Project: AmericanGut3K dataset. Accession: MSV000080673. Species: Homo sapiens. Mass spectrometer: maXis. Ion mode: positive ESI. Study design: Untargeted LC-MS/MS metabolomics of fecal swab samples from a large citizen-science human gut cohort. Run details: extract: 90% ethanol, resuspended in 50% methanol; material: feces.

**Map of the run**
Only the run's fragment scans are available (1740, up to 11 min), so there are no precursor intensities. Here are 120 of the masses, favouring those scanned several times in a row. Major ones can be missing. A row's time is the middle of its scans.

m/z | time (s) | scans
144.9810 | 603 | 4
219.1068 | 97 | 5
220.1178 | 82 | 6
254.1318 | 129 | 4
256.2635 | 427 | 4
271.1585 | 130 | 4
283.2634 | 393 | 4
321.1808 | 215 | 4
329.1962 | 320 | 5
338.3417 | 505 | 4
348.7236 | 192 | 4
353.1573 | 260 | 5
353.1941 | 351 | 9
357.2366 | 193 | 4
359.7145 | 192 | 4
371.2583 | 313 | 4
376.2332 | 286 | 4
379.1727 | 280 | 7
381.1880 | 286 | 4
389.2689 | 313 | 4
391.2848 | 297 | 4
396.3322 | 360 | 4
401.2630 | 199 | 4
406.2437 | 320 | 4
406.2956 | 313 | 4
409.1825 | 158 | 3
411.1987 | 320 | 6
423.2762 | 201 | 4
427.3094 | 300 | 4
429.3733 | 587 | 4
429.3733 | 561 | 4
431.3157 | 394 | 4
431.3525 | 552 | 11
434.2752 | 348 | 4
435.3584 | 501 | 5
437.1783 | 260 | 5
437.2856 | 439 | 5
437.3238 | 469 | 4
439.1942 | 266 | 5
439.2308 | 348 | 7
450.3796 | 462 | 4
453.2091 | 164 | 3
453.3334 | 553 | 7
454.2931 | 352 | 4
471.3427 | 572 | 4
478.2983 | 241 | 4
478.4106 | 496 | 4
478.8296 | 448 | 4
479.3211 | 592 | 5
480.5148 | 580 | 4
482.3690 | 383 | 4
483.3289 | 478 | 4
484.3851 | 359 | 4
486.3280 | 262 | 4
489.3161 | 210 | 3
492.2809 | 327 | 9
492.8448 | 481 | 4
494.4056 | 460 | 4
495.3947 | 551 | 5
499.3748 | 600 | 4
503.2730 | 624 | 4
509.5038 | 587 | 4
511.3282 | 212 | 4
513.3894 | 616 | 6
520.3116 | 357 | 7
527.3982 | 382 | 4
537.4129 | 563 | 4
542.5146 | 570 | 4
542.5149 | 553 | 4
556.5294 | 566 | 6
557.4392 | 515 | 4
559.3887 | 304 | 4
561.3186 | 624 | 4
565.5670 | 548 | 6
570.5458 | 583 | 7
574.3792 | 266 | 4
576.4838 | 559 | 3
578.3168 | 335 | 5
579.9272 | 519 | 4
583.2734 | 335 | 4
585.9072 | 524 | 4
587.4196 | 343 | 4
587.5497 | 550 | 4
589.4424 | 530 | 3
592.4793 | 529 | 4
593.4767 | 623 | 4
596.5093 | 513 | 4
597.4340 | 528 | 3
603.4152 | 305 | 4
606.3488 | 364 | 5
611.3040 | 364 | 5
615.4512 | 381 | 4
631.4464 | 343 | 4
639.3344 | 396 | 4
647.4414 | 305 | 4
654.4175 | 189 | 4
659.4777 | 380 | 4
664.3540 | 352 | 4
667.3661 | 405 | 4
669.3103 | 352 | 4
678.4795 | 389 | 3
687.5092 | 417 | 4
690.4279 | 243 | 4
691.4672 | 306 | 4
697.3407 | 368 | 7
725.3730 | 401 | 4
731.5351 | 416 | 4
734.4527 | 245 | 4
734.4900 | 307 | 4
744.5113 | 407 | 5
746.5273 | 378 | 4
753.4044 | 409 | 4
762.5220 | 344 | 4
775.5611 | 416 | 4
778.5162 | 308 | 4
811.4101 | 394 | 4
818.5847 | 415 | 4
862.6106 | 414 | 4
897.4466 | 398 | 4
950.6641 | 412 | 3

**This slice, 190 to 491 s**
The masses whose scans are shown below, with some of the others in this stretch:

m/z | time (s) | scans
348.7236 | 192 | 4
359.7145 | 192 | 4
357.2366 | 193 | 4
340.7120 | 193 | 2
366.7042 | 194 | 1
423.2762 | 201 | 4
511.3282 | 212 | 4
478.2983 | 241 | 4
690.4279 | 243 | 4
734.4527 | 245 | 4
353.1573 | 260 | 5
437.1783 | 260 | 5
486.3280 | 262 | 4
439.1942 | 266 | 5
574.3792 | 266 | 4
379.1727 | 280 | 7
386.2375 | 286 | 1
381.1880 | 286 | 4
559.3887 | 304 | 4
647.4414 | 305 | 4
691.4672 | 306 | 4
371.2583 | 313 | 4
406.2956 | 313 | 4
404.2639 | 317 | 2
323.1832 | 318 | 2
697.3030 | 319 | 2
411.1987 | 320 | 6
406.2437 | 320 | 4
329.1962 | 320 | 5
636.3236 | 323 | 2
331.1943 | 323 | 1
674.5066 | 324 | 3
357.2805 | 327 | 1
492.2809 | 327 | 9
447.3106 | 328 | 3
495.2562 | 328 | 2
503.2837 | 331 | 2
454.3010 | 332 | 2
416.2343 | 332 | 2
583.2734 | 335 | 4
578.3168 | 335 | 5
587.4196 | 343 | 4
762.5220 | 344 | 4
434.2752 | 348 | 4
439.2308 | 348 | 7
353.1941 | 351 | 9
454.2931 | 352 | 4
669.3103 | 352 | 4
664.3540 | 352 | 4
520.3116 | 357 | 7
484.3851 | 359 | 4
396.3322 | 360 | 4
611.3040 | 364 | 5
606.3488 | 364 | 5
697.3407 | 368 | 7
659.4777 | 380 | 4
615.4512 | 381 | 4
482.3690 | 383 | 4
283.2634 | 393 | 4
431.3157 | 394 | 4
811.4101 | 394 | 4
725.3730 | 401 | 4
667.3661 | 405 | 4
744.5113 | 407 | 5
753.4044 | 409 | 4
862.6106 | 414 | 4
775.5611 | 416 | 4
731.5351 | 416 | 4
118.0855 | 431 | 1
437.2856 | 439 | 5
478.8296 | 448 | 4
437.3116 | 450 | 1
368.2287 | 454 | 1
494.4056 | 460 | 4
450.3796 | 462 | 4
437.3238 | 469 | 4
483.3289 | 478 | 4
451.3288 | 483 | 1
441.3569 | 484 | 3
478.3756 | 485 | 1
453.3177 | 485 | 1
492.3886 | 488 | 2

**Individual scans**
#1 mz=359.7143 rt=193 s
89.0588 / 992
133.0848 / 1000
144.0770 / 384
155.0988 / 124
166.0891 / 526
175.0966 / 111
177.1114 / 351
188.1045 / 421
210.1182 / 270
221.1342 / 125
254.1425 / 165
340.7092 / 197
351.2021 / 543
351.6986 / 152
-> Low-mass fragments fit 89.0588 C4H9O2+. Commonly read as 89.0588 (polyethylene glycol unit), though other structures fit.

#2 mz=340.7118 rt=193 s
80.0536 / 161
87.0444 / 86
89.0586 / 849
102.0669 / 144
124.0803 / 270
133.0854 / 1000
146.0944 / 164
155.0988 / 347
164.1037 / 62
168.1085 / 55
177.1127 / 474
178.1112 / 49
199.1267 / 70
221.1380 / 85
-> Low-mass fragments fit 89.0586 C4H9O2+, 87.0444 C4H7O2+. Commonly read as 89.0586 (polyethylene glycol unit), though other structures fit.

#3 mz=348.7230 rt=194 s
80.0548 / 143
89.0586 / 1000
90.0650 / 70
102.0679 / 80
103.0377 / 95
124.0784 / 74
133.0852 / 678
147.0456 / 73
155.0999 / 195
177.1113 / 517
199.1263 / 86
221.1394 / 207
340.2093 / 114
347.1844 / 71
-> Low-mass fragments fit 103.0377 C4H7O3+, 89.0586 C4H9O2+. Commonly read as 89.0586 (polyethylene glycol unit), though other structures fit.

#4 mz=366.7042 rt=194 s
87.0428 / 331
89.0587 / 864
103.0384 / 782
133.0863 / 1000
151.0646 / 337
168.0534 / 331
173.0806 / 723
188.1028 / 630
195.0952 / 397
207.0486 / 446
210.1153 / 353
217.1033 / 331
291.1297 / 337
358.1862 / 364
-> Low-mass fragments fit 133.0863 C6H13O3+, 103.0384 C4H7O3+, 89.0587 C4H9O2+. Commonly read as 133.0863 (polyethylene glycol unit), 89.0587 (polyethylene glycol unit), though other structures fit.

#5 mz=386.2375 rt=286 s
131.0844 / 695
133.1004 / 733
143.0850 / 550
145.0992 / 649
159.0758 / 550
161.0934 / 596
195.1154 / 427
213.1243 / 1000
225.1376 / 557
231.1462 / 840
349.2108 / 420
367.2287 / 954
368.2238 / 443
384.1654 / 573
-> Low-mass fragments fit 159.0758 C6H11N2O3+, 143.0850 C11H11+, 133.1004 C10H13+, 131.0844 C10H11+.

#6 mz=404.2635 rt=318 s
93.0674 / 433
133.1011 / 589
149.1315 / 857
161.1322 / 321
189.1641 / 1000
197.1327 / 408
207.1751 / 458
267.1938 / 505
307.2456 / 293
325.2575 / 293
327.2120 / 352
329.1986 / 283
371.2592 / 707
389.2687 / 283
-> Ion formula probably C20H38NO7+. This scan alone may not settle the call. Estimated probability 0.75.

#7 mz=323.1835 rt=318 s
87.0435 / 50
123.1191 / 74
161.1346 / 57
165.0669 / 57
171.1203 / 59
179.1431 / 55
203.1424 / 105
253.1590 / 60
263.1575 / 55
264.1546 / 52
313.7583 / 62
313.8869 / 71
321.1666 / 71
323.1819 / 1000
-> Ion formula probably C16H28NaO5+. This scan alone may not settle the call.

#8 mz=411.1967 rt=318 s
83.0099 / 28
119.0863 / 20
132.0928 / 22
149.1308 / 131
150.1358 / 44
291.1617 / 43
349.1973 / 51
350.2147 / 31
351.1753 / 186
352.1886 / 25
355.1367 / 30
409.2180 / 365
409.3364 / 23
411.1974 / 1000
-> Precursor loses C2H4O2 to 351.1753. Composition C19H32NaO8+; not identified further. This scan alone may not settle the call.

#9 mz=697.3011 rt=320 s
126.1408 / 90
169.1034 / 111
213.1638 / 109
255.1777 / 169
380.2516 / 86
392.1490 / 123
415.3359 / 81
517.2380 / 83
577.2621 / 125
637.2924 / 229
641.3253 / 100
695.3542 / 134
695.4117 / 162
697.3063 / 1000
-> Precursor loses C6H12O6 to 517.2380. Ion formula probably C32H50NaO15+. This scan alone may not settle the call.

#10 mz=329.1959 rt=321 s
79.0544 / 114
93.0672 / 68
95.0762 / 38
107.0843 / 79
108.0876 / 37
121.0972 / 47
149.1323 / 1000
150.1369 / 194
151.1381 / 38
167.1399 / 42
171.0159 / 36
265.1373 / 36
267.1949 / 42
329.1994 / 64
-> Precursor loses C6H12O6 to 149.1323. Ion formula probably C17H29O6+. This scan alone may not settle the call. Estimated probability 0.81.

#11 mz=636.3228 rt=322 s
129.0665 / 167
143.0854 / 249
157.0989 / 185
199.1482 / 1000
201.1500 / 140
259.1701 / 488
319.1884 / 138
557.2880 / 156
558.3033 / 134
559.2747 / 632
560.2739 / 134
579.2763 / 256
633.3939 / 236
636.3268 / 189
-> Low-mass fragments fit 143.0854 C11H11+.

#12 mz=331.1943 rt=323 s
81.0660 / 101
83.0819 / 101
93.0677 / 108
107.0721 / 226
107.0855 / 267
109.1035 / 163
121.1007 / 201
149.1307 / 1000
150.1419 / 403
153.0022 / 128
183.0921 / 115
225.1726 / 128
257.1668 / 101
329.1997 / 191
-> Low-mass fragments fit 121.1007 C9H13+, 107.0855 C8H11+.

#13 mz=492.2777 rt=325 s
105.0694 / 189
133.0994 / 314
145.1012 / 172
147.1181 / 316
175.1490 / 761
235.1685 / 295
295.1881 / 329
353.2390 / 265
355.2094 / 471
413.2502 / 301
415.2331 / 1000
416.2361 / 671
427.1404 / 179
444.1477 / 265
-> Composition C23H42NO10+; not identified further. This scan alone may not settle the call. Estimated probability 0.92.

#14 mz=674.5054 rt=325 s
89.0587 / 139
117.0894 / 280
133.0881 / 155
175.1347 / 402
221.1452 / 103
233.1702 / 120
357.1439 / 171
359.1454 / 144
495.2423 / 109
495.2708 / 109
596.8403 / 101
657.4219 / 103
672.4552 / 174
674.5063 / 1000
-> Ion formula probably C33H72NO12+. This scan alone may not settle the call.

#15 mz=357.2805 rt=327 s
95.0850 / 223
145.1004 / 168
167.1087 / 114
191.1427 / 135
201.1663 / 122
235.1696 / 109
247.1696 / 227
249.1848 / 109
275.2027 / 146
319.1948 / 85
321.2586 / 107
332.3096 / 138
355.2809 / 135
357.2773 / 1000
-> Precursor loses 2 H2O to 321.2586. Composition C24H37O2+; not identified further. This scan alone may not settle the call.

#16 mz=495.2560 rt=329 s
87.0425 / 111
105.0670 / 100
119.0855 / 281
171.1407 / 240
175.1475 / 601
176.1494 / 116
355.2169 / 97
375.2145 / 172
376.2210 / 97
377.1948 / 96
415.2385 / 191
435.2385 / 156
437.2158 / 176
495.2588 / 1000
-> Ion formula probably C24H40NaO9+. This scan alone may not settle the call. Estimated probability 0.79.

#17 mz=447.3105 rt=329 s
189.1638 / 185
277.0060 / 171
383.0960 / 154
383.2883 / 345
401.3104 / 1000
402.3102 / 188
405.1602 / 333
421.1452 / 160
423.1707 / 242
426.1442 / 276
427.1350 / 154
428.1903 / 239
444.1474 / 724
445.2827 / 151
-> Composition C27H43O5+; not identified further. Much of the strong signal is not assigned to this ion.

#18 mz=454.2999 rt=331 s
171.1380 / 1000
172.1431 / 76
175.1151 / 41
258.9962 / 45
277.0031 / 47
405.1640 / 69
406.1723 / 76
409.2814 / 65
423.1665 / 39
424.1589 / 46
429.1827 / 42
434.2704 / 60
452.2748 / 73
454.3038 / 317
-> Ion C21H44NO9+, likely [M+NH4]+ of C21H40O9; structure open. This scan alone may not settle the call. Estimated probability 0.90.
Structure candidates for C21H40O9 [M+NH4]+, most likely first:
  CCCCCCCC(=O)OCCOCCOCCOCCOCCOCC(=O)OC, p=0.21
  CCCCCCCC(=O)OCCOCCOCCOCCOCCOCCC(=O)O, p=0.20
  none of these, p=0.59

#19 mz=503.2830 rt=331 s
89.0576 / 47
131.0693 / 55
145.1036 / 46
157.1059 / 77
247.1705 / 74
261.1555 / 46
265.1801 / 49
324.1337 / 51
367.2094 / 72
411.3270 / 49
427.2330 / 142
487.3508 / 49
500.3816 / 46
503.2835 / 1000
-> Unassigned.

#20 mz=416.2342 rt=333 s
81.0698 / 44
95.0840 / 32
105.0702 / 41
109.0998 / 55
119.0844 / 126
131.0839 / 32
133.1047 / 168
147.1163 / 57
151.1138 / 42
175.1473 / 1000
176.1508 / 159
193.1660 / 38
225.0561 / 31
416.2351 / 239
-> Ion C23H34N3O2S+, likely [M+H]+ of C23H33N3O2S; structure open. Estimated probability 0.74.
Structure candidates for C23H33N3O2S [M+H]+, most likely first:
  Cc1cc(C(C)(C)C)cc(C)c1CN1CCN(c2ccc(S(N)(=O)=O)cc2)CC1, p=0.53
  none of these, p=0.47

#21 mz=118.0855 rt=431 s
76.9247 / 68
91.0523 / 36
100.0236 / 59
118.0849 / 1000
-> Ion formula probably C5H12NO2+. May be an in-source fragment.

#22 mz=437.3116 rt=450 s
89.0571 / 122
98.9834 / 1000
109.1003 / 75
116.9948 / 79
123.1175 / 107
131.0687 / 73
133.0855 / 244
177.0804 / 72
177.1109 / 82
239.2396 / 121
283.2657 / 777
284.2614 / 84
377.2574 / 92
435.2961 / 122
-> Low-mass fragments fit 123.1175 C9H15+, 109.1003 C8H13+.

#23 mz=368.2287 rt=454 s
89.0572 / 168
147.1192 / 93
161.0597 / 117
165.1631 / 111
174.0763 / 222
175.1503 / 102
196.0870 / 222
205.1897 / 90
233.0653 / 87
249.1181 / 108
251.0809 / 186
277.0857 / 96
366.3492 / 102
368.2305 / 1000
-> Low-mass fragments fit 165.1631 C12H21+.

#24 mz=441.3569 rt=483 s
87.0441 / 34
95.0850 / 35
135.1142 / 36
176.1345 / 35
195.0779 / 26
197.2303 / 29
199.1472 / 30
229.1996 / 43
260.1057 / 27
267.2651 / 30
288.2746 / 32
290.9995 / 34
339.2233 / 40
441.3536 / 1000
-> Ion formula probably C26H49O5+. This scan alone may not settle the call.

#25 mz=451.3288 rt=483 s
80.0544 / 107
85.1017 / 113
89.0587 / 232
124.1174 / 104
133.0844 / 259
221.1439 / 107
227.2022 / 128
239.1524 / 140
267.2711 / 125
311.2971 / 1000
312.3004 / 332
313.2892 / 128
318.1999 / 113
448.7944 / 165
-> Low-mass fragments fit 89.0587 C4H9O2+, 85.1017 C6H13+. Commonly read as 89.0587 (polyethylene glycol unit), though other structures fit.

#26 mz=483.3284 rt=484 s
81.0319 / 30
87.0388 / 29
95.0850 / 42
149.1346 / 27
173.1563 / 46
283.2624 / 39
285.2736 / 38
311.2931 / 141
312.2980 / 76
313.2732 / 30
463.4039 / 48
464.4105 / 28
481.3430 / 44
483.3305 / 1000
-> Ion formula probably C25H48NaO7+. Another ion of the same compound would help confirm this.

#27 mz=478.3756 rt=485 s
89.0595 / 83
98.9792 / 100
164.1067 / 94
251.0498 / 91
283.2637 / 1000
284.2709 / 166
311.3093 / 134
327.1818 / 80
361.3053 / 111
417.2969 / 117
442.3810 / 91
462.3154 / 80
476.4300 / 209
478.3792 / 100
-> Low-mass fragments fit 89.0595 C4H9O2+. Formula candidates: C25H52NO7+ 0.11.

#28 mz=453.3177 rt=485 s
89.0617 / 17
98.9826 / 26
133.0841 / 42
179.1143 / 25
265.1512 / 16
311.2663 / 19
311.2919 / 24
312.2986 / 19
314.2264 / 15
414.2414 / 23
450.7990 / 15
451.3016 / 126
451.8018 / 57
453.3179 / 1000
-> Ion formula probably C26H45O6+. This scan alone may not settle the call.

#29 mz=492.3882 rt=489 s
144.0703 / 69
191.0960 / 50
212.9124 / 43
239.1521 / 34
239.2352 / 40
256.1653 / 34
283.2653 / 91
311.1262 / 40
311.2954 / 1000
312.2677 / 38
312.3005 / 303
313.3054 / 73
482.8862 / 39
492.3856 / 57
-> [M+NH4]+ of C26H50O7; a weak lead is 2-[2-[2-(2-octadecanoyloxyethoxy)ethoxy]ethoxy]acetic acid, CCCCCCCCCCCCCCCCCC(=O)OCCOCCOCCOCC(=O)O or something close to it. Estimated probability 0.52.

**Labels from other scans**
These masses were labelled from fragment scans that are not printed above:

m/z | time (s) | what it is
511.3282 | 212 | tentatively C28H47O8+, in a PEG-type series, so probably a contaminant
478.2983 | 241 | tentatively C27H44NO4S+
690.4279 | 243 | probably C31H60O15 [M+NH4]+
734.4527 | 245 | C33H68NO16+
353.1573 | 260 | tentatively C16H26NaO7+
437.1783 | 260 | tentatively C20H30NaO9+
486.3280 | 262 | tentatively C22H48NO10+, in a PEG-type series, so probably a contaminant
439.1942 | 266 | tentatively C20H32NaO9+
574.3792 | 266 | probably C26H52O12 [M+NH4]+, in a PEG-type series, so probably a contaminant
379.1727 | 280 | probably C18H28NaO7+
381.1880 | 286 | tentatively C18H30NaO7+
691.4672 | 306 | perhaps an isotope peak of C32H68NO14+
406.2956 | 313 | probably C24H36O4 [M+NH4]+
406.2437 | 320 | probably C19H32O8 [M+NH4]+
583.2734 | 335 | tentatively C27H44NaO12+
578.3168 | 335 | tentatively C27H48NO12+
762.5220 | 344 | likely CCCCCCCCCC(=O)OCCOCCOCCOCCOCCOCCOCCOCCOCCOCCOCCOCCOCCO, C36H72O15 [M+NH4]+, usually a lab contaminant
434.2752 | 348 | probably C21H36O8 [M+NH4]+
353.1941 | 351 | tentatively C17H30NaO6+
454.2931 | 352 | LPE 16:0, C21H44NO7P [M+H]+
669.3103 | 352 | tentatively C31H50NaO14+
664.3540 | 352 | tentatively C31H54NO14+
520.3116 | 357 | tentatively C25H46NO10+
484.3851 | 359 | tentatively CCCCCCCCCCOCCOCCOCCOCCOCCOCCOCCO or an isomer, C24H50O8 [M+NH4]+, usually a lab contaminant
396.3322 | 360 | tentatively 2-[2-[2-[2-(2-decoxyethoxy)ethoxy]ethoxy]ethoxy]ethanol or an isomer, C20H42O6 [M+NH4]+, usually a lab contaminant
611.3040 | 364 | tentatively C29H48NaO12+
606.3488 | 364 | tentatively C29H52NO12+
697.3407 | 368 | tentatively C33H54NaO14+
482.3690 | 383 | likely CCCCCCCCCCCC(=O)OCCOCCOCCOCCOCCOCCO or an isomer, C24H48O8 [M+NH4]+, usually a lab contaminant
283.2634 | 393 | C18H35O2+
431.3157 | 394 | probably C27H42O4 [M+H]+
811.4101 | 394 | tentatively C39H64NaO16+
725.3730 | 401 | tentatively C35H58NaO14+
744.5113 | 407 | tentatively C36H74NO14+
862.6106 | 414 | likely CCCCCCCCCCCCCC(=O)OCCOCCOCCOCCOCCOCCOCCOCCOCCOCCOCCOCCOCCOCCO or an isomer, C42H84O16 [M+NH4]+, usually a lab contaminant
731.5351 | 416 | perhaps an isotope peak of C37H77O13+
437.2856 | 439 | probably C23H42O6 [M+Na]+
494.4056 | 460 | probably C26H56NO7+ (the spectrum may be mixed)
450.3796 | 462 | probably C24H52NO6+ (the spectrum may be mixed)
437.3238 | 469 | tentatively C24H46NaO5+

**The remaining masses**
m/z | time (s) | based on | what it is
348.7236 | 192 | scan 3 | unknown
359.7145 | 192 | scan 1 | unknown
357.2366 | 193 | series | likely a PEG-type polymer or detergent, one of a series with steps of C2H4O
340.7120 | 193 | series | likely a PEG-type polymer or detergent, one of a series with steps of C2H4O
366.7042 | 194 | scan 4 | unknown
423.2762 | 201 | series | likely a PEG-type polymer or detergent, one of a series with steps of C2H4O
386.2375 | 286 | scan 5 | unknown
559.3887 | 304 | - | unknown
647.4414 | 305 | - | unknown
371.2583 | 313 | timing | probably [M+H-H2O]+ of the molecule that gives 406.2956 (C24H36O4)
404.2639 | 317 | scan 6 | tentatively C20H38NO7+
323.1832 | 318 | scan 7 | tentatively C16H28NaO5+
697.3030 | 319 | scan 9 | tentatively C32H50NaO15+
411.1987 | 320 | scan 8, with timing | probably [M+Na]+ of the molecule that gives 406.2437 (C19H32O8)
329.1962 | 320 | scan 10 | tentatively C17H29O6+
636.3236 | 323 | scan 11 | unknown
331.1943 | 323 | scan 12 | unknown
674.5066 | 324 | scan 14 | tentatively C33H72NO12+
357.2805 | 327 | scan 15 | probably C24H37O2+
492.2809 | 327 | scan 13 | probably C23H42NO10+
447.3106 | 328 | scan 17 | probably C27H43O5+ (the spectrum may be mixed)
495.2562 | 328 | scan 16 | tentatively C24H40NaO9+
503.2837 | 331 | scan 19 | unknown
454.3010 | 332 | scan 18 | probably C21H40O9 [M+NH4]+
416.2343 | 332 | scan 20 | probably C23H33N3O2S [M+H]+
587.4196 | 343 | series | likely a PEG-type polymer or detergent, one of a series with steps of C2H4O
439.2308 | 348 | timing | probably [M+Na]+ of the molecule that gives 434.2752 (C21H36O8)
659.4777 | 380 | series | likely a PEG-type polymer or detergent, one of a series with steps of C2H4O
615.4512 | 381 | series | likely a PEG-type polymer or detergent, one of a series with steps of C2H4O
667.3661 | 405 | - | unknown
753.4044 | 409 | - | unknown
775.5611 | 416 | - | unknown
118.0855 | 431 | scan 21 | tentatively C5H12NO2+
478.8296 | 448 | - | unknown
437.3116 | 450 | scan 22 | unknown
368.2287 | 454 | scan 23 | unknown
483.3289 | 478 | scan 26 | tentatively C25H48NaO7+
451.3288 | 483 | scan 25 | unknown
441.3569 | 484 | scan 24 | tentatively C26H49O5+
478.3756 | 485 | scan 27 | unknown
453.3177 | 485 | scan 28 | tentatively C26H45O6+
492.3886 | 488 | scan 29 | tentatively 2-[2-[2-(2-octadecanoyloxyethoxy)ethoxy]ethoxy]acetic acid or an isomer, C26H50O7 [M+NH4]+, usually a lab contaminant

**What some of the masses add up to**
- At 313 s, 2 masses probably come from one molecule, C24H36O4: 406.2956 [M+NH4]+ and 371.2583 [M+H-H2O]+.
- At 320 s, 2 masses probably come from one molecule, C19H32O8: 406.2437 [M+NH4]+ and 411.1987 [M+Na]+.
- At 348 s, 2 masses probably come from one molecule, C21H36O8: 434.2752 [M+NH4]+ and 439.2308 [M+Na]+.